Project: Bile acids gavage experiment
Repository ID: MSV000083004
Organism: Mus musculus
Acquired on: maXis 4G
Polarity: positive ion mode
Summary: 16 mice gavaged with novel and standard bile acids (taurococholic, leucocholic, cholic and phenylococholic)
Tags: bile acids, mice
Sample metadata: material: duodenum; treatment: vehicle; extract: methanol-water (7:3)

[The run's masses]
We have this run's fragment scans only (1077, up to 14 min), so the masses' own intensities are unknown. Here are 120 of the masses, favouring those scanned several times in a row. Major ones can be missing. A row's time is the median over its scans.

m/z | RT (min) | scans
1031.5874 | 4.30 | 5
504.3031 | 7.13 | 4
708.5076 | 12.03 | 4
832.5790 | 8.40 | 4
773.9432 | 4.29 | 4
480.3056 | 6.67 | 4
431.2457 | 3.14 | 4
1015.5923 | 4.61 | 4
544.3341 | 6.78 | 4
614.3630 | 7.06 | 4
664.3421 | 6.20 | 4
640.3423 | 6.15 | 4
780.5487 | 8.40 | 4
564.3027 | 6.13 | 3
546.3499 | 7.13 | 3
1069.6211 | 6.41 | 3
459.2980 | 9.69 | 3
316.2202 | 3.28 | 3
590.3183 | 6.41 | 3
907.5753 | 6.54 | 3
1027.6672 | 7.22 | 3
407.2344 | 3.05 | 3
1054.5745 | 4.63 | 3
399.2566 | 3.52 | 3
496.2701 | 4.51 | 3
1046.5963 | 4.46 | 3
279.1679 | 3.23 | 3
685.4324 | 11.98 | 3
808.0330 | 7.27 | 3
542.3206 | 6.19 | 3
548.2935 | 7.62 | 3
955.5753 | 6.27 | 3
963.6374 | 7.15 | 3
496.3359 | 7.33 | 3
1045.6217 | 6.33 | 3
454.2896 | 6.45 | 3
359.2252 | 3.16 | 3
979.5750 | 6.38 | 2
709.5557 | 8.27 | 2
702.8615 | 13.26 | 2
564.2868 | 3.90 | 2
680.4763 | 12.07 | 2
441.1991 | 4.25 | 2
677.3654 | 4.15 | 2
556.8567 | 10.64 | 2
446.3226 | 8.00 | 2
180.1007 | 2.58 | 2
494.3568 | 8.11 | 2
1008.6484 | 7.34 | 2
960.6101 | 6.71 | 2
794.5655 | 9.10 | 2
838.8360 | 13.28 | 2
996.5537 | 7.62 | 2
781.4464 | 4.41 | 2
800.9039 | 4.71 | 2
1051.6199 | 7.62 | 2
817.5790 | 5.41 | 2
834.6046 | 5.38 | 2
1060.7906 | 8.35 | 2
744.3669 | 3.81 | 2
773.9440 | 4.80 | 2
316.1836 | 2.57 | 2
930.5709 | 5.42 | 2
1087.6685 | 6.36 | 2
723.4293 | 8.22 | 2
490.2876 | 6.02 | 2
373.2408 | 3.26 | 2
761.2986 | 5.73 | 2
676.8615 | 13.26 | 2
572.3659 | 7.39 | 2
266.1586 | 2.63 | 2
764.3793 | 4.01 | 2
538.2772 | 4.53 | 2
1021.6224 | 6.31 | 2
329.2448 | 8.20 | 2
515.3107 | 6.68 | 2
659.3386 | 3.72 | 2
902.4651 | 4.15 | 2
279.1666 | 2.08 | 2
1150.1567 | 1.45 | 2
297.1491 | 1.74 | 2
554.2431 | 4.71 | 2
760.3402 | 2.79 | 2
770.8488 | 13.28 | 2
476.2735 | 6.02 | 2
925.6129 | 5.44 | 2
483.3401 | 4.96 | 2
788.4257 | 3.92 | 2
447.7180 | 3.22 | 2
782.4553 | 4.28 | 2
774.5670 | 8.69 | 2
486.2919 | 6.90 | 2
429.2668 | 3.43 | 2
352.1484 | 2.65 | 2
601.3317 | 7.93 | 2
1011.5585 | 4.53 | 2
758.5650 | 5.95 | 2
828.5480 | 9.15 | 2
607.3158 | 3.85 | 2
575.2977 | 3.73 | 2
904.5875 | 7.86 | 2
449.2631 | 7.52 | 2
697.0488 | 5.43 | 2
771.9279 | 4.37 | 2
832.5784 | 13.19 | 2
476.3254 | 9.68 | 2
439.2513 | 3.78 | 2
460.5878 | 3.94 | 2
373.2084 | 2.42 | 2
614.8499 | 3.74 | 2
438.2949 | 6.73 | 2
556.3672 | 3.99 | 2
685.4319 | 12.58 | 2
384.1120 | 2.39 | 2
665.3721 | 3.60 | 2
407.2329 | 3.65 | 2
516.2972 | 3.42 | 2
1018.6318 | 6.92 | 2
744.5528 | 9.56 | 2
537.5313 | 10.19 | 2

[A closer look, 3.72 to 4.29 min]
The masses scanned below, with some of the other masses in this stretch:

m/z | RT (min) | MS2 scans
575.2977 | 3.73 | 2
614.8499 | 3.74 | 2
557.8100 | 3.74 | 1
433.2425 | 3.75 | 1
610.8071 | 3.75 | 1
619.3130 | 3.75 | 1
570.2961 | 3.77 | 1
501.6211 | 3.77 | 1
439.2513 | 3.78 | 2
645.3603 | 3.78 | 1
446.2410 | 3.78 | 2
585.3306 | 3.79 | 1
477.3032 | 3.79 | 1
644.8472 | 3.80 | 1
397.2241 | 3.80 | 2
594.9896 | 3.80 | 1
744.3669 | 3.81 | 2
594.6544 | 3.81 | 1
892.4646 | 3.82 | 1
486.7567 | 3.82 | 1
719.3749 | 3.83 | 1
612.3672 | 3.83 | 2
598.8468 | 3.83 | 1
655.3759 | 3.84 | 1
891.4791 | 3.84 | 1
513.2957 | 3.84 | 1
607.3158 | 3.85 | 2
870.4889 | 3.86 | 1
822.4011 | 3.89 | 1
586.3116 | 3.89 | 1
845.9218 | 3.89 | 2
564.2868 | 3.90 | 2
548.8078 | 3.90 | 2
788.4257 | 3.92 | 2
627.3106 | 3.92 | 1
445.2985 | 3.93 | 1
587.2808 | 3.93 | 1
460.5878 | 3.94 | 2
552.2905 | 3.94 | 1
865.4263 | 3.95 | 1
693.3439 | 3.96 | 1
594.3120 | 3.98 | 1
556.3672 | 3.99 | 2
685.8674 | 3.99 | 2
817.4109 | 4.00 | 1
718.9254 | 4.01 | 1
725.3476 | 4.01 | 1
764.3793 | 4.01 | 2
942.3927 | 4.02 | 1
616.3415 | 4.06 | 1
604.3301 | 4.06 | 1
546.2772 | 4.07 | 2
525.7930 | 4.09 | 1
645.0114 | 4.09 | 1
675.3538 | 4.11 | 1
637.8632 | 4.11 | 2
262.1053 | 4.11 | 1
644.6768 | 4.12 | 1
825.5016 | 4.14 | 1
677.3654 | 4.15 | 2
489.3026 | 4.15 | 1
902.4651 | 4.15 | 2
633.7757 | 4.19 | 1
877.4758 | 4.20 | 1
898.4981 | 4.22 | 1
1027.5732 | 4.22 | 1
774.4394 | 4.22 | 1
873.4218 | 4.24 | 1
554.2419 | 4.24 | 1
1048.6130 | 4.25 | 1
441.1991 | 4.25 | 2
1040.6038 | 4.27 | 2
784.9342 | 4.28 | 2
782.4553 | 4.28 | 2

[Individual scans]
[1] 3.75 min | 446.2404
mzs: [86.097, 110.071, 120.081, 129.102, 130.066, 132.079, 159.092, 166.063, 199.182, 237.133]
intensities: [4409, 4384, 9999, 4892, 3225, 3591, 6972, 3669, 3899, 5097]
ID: Best ion formula, uncertain: C27H32N3O3+.

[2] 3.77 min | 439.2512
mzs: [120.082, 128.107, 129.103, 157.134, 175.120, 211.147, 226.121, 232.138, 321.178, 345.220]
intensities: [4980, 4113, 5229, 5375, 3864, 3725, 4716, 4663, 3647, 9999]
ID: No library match. No confident formula. By mass alone: 157.134 C8H17N2O+, 129.103 C6H13N2O+, 120.082 C8H10N+.

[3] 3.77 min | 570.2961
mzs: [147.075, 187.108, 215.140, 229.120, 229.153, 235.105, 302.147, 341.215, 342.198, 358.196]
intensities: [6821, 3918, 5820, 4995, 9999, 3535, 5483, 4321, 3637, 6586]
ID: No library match. No confident formula.

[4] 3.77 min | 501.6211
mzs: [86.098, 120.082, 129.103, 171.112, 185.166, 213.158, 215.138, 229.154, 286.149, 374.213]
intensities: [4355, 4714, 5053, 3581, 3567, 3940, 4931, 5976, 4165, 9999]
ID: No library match. No confident formula. By mass alone: 129.103 C6H13N2O+.

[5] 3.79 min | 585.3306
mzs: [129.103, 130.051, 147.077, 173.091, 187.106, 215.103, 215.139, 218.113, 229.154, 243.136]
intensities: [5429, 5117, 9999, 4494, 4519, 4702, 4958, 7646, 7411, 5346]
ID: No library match. No confident formula. By mass alone: 147.077 C5H11N2O3+, 130.051 C5H8NO3+, 129.103 C6H13N2O+.

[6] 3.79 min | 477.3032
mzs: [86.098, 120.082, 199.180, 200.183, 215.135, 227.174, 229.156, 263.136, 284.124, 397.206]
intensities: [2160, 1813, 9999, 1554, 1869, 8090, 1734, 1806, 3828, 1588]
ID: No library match. No confident formula. By mass alone: 120.082 C8H10N+.

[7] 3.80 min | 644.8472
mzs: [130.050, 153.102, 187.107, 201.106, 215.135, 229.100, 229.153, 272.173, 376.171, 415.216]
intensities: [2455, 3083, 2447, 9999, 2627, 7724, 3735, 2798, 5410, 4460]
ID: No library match. No confident formula. By mass alone: 153.102 C8H13N2O+, 130.050 C5H8NO3+.

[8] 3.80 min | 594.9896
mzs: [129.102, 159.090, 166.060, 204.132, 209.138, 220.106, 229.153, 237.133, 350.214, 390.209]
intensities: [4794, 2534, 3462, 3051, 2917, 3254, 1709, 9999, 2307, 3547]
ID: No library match. No confident formula.

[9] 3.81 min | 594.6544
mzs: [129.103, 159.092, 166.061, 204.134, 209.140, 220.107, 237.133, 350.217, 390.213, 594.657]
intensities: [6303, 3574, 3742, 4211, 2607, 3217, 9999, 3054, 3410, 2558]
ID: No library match. No confident formula. By mass alone: 159.092 C10H11N2+, 129.103 C6H13N2O+.

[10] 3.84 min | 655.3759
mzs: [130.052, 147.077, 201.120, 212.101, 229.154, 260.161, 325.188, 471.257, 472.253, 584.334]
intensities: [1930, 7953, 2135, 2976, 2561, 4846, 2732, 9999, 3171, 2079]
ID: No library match. No confident formula. By mass alone: 147.077 C5H11N2O3+.

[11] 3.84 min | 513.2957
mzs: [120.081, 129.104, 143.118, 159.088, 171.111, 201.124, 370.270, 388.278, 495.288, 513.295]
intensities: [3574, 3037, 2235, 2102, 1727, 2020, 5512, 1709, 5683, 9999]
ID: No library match. No confident formula. By mass alone: 120.081 C8H10N+.

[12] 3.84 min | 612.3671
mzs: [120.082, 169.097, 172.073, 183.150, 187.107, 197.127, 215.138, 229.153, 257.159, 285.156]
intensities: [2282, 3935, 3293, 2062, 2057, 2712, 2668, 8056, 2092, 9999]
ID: Ion C28H50N7O8+, likely [M+H]+ of C28H49N7O8; structure open. (p = 0.86).
Peak formulas, by exact mass:
  120.082 C8H10N+
  169.097 C8H13N2O2+
  172.073 C6H10N3O3+
  183.150 C10H19N2O+
  187.107 C8H15N2O3+
  197.127 C8H15N5O+•
  257.159 C9H19N7O2+•

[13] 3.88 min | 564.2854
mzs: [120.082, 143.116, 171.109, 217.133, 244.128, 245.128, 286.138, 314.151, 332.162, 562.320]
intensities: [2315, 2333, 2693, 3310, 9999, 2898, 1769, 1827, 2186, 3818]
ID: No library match. No confident formula. By mass alone: 120.082 C8H10N+.

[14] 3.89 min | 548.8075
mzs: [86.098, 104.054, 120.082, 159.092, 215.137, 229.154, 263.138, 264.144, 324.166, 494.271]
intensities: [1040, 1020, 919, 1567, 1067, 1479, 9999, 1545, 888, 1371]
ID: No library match. No confident formula. By mass alone: 159.092 C10H11N2+, 120.082 C8H10N+.

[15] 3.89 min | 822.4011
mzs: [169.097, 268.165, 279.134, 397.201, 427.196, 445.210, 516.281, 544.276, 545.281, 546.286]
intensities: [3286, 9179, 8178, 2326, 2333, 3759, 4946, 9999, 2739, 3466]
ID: Ion C41H56N7O11+, likely [M+H]+ of C41H55N7O11; structure open. (p = 0.83). Likely class: Carboxylic acids and derivatives.
Peak formulas, by exact mass:
  169.097 C8H13N2O2+
  268.165 C13H22N3O3+
  279.134 C14H19N2O4+
  445.210 C22H29N4O6+

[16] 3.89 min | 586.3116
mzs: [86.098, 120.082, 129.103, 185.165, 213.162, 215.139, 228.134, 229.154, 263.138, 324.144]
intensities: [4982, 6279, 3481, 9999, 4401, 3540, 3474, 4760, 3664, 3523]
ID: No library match. No confident formula. By mass alone: 129.103 C6H13N2O+.

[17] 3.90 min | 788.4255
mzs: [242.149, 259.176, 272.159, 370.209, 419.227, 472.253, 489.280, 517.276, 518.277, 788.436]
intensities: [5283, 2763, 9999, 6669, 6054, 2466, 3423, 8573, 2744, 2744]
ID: Best ion formula, uncertain: C37H58N9O10+. (p = 0.53).
Peak formulas, by exact mass:
  242.149 C9H18N6O2+•
  788.436 C37H58N9O10+ (precursor)

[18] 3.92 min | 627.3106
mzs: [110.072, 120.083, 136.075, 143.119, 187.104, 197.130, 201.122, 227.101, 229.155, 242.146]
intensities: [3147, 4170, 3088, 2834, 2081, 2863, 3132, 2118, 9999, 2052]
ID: Best ion formula, uncertain: C31H43N6O8+. This scan alone may not settle the call. (p = 0.70).
Chance of each structure for C31H42N6O8 [M+H]+:
  CC(C)CC(NC(=O)C(Cc1ccccc1)NC(=O)CNC(=O)CNC(=O)C(Cc1ccc(O)cc1)NC(=O)C(C)N)C(=O)O (0.10)
  CCC(C)C(N)C(=O)NCC(=O)NC(Cc1ccccc1)C(=O)NCC(=O)NC(CO)C(=O)NC(Cc1ccccc1)C(=O)O (0.08)
  CC(C)CC(NC(=O)C(Cc1ccccc1)NC(=O)CNC(=O)CNC(=O)C(N)Cc1ccc(O)cc1)C(=O)NC(C)C(=O)O (0.05)
  CC(C)CC(NC(=O)C(Cc1ccccc1)NC(=O)CNC(=O)C(CCC(N)=O)NC(=O)C(N)Cc1ccc(O)cc1)C(=O)O (0.03)
  CC(C)CC(NC(=O)C(Cc1ccccc1)NC(=O)C(N)CCC(=O)O)C(=O)NC(Cc1ccc(O)cc1)C(=O)NCC(N)=O (0.03)
  something else (0.71)
Peak formulas, by exact mass:
  110.072 C5H8N3+
  136.075 C6H8N4+•
  143.119 C7H15N2O+
  197.130 C10H17N2O2+
  229.155 C11H21N2O3+
  242.146 C6H20N5O5+

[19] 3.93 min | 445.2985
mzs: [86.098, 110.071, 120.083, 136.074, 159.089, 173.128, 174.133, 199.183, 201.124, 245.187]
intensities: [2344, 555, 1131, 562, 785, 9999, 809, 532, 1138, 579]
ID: Best ion formula, uncertain: C21H41N4O6+. This spectrum alone may not be enough to confirm it.

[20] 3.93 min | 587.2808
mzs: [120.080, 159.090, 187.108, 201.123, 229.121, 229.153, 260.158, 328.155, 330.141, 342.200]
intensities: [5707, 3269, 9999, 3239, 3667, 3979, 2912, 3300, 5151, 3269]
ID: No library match. No confident formula.

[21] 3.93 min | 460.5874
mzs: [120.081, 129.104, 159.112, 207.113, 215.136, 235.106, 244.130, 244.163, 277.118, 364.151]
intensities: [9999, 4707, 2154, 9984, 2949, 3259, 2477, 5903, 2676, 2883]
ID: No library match. No confident formula. By mass alone: 120.081 C8H10N+.

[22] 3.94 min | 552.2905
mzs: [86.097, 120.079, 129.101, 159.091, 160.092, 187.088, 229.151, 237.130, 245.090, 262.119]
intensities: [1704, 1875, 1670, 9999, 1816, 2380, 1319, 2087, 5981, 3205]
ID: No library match. No confident formula. By mass alone: 86.097 C5H12N+.

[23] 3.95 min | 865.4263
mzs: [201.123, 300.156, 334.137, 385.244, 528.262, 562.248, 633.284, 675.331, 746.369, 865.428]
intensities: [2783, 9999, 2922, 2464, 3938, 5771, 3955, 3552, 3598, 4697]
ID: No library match. No confident formula.

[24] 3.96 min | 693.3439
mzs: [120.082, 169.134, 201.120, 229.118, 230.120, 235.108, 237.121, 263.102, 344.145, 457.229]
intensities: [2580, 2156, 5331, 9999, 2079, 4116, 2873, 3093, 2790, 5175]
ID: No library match. No confident formula. By mass alone: 169.134 C9H17N2O+, 120.082 C8H10N+.

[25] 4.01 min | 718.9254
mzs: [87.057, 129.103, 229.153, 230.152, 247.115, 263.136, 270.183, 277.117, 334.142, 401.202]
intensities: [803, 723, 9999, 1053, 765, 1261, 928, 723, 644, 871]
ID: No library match. No confident formula. By mass alone: 129.103 C6H13N2O+.

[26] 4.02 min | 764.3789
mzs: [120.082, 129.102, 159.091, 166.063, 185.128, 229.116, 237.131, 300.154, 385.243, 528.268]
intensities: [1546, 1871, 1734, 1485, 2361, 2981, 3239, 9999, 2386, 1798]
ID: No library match. No confident formula. By mass alone: 159.091 C10H11N2+, 129.102 C6H13N2O+, 120.082 C8H10N+.

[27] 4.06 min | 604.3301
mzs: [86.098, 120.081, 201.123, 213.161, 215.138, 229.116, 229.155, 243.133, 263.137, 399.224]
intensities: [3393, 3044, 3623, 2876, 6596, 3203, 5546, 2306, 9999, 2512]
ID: Best ion formula, uncertain: C30H46N5O8+. (p = 0.66).
Peak formulas, by exact mass:
  120.081 C8H10N+
  201.123 C9H17N2O3+
  213.161 C11H21N2O2+
  229.116 C5H17N4O6+
  229.155 C11H21N2O3+
  243.133 C9H17N5O3+•
  399.224 C18H31N4O6+

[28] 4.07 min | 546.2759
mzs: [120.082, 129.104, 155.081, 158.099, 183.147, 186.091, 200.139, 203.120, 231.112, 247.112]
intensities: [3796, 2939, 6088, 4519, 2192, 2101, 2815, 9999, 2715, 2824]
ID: Best ion formula, uncertain: C23H40N5O10+. This spectrum alone may not be enough to confirm it. (p = 0.59).
Peak formulas, by exact mass:
  155.081 C7H11N2O2+
  186.091 C10H10N4+•
  200.139 C9H18N3O2+
  231.112 C11H13N5O+•
  247.112 C18H15O+

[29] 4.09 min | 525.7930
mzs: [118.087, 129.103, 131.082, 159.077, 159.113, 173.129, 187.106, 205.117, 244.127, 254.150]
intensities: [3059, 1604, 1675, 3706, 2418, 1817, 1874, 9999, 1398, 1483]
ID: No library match. No confident formula. By mass alone: 173.129 C8H17N2O2+, 159.077 C6H11N2O3+, 131.082 C5H11N2O2+, 129.103 C6H13N2O+, 118.087 C5H12NO2+.

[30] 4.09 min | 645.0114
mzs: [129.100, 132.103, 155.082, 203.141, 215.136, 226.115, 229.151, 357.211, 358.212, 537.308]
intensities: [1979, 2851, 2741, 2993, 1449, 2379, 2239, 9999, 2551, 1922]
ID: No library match. No confident formula. By mass alone: 155.082 C7H11N2O2+, 132.103 C6H14NO2+.

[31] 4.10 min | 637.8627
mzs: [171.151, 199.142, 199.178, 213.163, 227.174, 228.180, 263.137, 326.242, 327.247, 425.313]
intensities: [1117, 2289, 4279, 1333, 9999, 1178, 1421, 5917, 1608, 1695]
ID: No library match. No confident formula.

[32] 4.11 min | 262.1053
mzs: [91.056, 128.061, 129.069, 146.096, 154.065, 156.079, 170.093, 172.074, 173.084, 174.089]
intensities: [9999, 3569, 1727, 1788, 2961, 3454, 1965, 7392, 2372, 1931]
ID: Ion C14H16NO4+, likely [M+H]+ of C14H15NO4; structure open. This scan alone may not settle the call. (p = 0.85).
Peak formulas, by exact mass:
  129.069 C10H9+ (loss of C4H7NO4)
  146.096 C10H12N+ (loss of C4H4O4)
  154.065 C11H8N+ (loss of C3H8O4)
  173.084 C11H11NO+•

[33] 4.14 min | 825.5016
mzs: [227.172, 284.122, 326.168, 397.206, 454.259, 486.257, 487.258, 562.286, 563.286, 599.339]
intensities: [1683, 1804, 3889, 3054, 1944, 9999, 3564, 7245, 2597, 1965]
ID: Best ion formula, uncertain: C39H69N8O11+. This scan alone may not settle the call. (p = 0.75).
Peak formulas, by exact mass:
  326.168 C10H24N5O7+
  454.259 C27H36NO5+
  486.257 C21H36N5O8+

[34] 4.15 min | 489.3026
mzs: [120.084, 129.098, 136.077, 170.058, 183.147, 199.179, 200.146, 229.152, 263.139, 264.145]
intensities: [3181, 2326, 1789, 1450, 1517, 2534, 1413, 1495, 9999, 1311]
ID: Best ion formula, uncertain: C26H41N4O5+. This scan alone may not settle the call.

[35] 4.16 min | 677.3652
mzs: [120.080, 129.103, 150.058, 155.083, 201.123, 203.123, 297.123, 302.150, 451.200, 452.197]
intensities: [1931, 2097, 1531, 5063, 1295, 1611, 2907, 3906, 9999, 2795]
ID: Ion C33H53N6O7S+, likely [M+H]+ of C33H52N6O7S; structure open. (p = 0.84). Likely class: Polypeptides. This scan alone may not settle the call.
Peak formulas, by exact mass:
  120.080 C8H10N+
  129.103 C6H13N2O+
  150.058 C5H12NO2S+
  451.200 C21H31N4O5S+
  452.197 C20H30N5O5S+

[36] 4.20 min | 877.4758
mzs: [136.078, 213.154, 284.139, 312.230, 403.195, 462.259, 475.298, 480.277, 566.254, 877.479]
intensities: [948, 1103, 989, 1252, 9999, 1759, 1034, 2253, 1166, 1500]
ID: Likely Spinorphin, CC(C)CC(N)C(=O)NC(C(=O)NC(C(=O)NC(Cc1ccc(O)cc1)C(=O)N1CCCC1C(=O)NC(Cc1c[nH]c2ccccc12)C(=O)NC(C(=O)O)C(C)O)C(C)C)C(C)C or a close isomer (C45H64N8O10, [M+H]+). (p = 0.70).
Peak formulas, by exact mass:
  312.230 C16H30N3O3+
  403.195 C15H27N6O7+
  566.254 C35H36NO6+
  877.479 C45H65N8O10+ (precursor)

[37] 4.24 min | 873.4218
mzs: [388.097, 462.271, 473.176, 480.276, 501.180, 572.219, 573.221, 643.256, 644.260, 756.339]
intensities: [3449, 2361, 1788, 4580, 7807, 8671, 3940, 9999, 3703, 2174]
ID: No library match. No confident formula.

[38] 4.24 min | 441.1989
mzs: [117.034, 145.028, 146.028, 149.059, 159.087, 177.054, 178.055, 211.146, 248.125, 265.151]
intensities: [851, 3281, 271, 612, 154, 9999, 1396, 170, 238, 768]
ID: Likely Diferuloyl putrescine, COc1cc(C=CC(=O)NCCCCNC(=O)C=Cc2ccc(O)c(OC)c2)ccc1O (C24H28N2O6, [M+H]+). (p = 0.78). Likely class: Cinnamic acids and derivatives. This scan alone may not settle the call.
Chance of each structure for C24H28N2O6 [M+H]+:
  Diferuloyl putrescine, COc1cc(C=CC(=O)NCCCCNC(=O)C=Cc2ccc(O)c(OC)c2)ccc1O (0.78)
  something else (0.22)
Peak formulas, by exact mass:
  117.034 C8H5O+
  177.054 C10H9O3+ feruloyl acylium

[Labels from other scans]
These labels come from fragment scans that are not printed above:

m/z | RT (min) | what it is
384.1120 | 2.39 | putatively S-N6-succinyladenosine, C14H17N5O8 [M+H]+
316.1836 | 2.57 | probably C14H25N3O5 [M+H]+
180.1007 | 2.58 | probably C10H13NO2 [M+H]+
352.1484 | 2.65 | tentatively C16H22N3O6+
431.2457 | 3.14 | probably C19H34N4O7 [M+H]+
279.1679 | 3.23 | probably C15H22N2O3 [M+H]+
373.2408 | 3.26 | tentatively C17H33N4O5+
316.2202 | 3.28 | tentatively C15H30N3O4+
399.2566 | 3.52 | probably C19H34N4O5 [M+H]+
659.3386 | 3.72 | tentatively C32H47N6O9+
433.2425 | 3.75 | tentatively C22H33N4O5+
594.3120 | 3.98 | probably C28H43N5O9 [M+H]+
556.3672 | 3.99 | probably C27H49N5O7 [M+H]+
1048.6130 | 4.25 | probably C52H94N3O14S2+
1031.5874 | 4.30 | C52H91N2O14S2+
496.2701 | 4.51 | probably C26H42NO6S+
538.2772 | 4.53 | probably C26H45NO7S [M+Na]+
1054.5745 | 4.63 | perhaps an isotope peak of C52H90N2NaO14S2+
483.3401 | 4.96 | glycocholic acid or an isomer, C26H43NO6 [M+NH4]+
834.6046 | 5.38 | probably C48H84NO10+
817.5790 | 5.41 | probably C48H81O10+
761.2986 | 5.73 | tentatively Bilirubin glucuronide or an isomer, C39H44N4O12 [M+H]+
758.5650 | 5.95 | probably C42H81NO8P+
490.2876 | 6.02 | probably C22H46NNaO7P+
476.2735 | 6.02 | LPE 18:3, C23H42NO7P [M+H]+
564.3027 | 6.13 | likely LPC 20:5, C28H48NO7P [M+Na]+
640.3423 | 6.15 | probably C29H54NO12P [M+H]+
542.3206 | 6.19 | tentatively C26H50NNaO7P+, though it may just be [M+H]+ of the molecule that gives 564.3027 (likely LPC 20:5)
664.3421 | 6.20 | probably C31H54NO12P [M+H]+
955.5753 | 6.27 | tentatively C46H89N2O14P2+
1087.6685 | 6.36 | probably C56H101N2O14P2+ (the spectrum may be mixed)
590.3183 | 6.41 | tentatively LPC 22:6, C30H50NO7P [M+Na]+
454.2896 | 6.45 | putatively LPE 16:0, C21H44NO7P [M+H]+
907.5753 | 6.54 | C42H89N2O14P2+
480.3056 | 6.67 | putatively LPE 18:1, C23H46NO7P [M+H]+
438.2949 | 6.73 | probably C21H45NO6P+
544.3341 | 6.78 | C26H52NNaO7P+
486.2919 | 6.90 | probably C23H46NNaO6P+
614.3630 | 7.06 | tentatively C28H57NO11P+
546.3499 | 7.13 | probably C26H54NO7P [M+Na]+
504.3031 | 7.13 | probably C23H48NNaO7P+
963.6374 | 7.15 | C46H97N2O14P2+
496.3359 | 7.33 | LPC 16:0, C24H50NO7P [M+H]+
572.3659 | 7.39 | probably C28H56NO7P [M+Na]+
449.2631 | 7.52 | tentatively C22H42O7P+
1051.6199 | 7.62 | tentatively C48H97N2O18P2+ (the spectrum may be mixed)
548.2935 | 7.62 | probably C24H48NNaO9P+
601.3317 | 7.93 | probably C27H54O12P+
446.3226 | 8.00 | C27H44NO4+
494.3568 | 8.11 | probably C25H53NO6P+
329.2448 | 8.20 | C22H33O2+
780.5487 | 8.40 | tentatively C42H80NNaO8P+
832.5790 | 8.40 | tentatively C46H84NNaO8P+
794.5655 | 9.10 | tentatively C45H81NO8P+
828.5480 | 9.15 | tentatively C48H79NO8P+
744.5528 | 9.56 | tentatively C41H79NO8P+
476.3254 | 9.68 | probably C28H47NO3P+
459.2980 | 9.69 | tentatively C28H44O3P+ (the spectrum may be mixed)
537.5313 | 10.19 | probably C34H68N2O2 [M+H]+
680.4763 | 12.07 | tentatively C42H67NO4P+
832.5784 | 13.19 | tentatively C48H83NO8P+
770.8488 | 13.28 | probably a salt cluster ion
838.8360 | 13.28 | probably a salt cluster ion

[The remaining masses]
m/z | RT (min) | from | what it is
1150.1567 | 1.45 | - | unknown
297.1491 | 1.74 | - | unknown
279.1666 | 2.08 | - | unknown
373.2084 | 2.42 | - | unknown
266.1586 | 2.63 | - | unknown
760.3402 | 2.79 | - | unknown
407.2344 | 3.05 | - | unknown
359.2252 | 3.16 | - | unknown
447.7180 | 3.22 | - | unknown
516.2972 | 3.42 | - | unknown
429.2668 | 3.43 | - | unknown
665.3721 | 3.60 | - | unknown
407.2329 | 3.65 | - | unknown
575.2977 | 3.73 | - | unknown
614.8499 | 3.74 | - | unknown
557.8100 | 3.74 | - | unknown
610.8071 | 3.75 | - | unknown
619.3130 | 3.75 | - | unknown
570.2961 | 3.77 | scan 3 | unknown
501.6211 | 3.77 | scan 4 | unknown
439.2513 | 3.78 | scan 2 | unknown
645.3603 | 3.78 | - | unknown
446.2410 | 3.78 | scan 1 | tentatively C27H32N3O3+
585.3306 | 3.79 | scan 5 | unknown
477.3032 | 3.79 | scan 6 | unknown
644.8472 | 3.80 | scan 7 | unknown
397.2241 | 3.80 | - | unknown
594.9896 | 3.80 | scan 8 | unknown
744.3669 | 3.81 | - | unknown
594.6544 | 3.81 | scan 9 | unknown
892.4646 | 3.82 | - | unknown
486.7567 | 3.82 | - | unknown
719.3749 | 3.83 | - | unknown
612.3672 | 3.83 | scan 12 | probably C28H49N7O8 [M+H]+
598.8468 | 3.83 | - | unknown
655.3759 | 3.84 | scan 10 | unknown
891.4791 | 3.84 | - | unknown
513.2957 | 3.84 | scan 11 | unknown
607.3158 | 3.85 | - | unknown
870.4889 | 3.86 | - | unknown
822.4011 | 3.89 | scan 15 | probably C41H55N7O11 [M+H]+
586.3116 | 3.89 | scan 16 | unknown
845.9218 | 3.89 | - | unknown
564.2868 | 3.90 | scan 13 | unknown
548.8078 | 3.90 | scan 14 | unknown
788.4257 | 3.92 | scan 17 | tentatively C37H58N9O10+
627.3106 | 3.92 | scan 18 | tentatively C31H43N6O8+
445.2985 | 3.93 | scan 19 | tentatively C21H41N4O6+
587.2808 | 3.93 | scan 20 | unknown
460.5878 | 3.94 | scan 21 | unknown
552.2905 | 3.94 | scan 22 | unknown
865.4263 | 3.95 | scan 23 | unknown
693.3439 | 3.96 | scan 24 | unknown
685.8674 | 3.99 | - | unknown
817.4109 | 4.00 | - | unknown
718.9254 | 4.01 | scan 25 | unknown
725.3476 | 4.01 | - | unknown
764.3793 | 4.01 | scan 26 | unknown
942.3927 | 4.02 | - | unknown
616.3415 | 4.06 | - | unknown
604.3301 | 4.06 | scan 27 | tentatively C30H46N5O8+
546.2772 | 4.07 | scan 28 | tentatively C23H40N5O10+
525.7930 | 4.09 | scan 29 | unknown
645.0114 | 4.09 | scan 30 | unknown
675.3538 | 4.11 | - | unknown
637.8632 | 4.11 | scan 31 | unknown
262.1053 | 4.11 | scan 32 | probably C14H15NO4 [M+H]+
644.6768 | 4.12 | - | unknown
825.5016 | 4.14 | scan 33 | tentatively C39H69N8O11+
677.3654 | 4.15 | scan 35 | probably C33H52N6O7S [M+H]+
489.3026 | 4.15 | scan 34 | tentatively C26H41N4O5+
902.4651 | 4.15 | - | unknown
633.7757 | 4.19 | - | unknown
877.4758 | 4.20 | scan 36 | likely Spinorphin or an isomer, C45H64N8O10 [M+H]+
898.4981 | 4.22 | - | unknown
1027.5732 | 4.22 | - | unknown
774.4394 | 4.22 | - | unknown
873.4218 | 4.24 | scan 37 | unknown
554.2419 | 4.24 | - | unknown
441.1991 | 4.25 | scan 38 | likely Diferuloyl putrescine, C24H28N2O6 [M+H]+
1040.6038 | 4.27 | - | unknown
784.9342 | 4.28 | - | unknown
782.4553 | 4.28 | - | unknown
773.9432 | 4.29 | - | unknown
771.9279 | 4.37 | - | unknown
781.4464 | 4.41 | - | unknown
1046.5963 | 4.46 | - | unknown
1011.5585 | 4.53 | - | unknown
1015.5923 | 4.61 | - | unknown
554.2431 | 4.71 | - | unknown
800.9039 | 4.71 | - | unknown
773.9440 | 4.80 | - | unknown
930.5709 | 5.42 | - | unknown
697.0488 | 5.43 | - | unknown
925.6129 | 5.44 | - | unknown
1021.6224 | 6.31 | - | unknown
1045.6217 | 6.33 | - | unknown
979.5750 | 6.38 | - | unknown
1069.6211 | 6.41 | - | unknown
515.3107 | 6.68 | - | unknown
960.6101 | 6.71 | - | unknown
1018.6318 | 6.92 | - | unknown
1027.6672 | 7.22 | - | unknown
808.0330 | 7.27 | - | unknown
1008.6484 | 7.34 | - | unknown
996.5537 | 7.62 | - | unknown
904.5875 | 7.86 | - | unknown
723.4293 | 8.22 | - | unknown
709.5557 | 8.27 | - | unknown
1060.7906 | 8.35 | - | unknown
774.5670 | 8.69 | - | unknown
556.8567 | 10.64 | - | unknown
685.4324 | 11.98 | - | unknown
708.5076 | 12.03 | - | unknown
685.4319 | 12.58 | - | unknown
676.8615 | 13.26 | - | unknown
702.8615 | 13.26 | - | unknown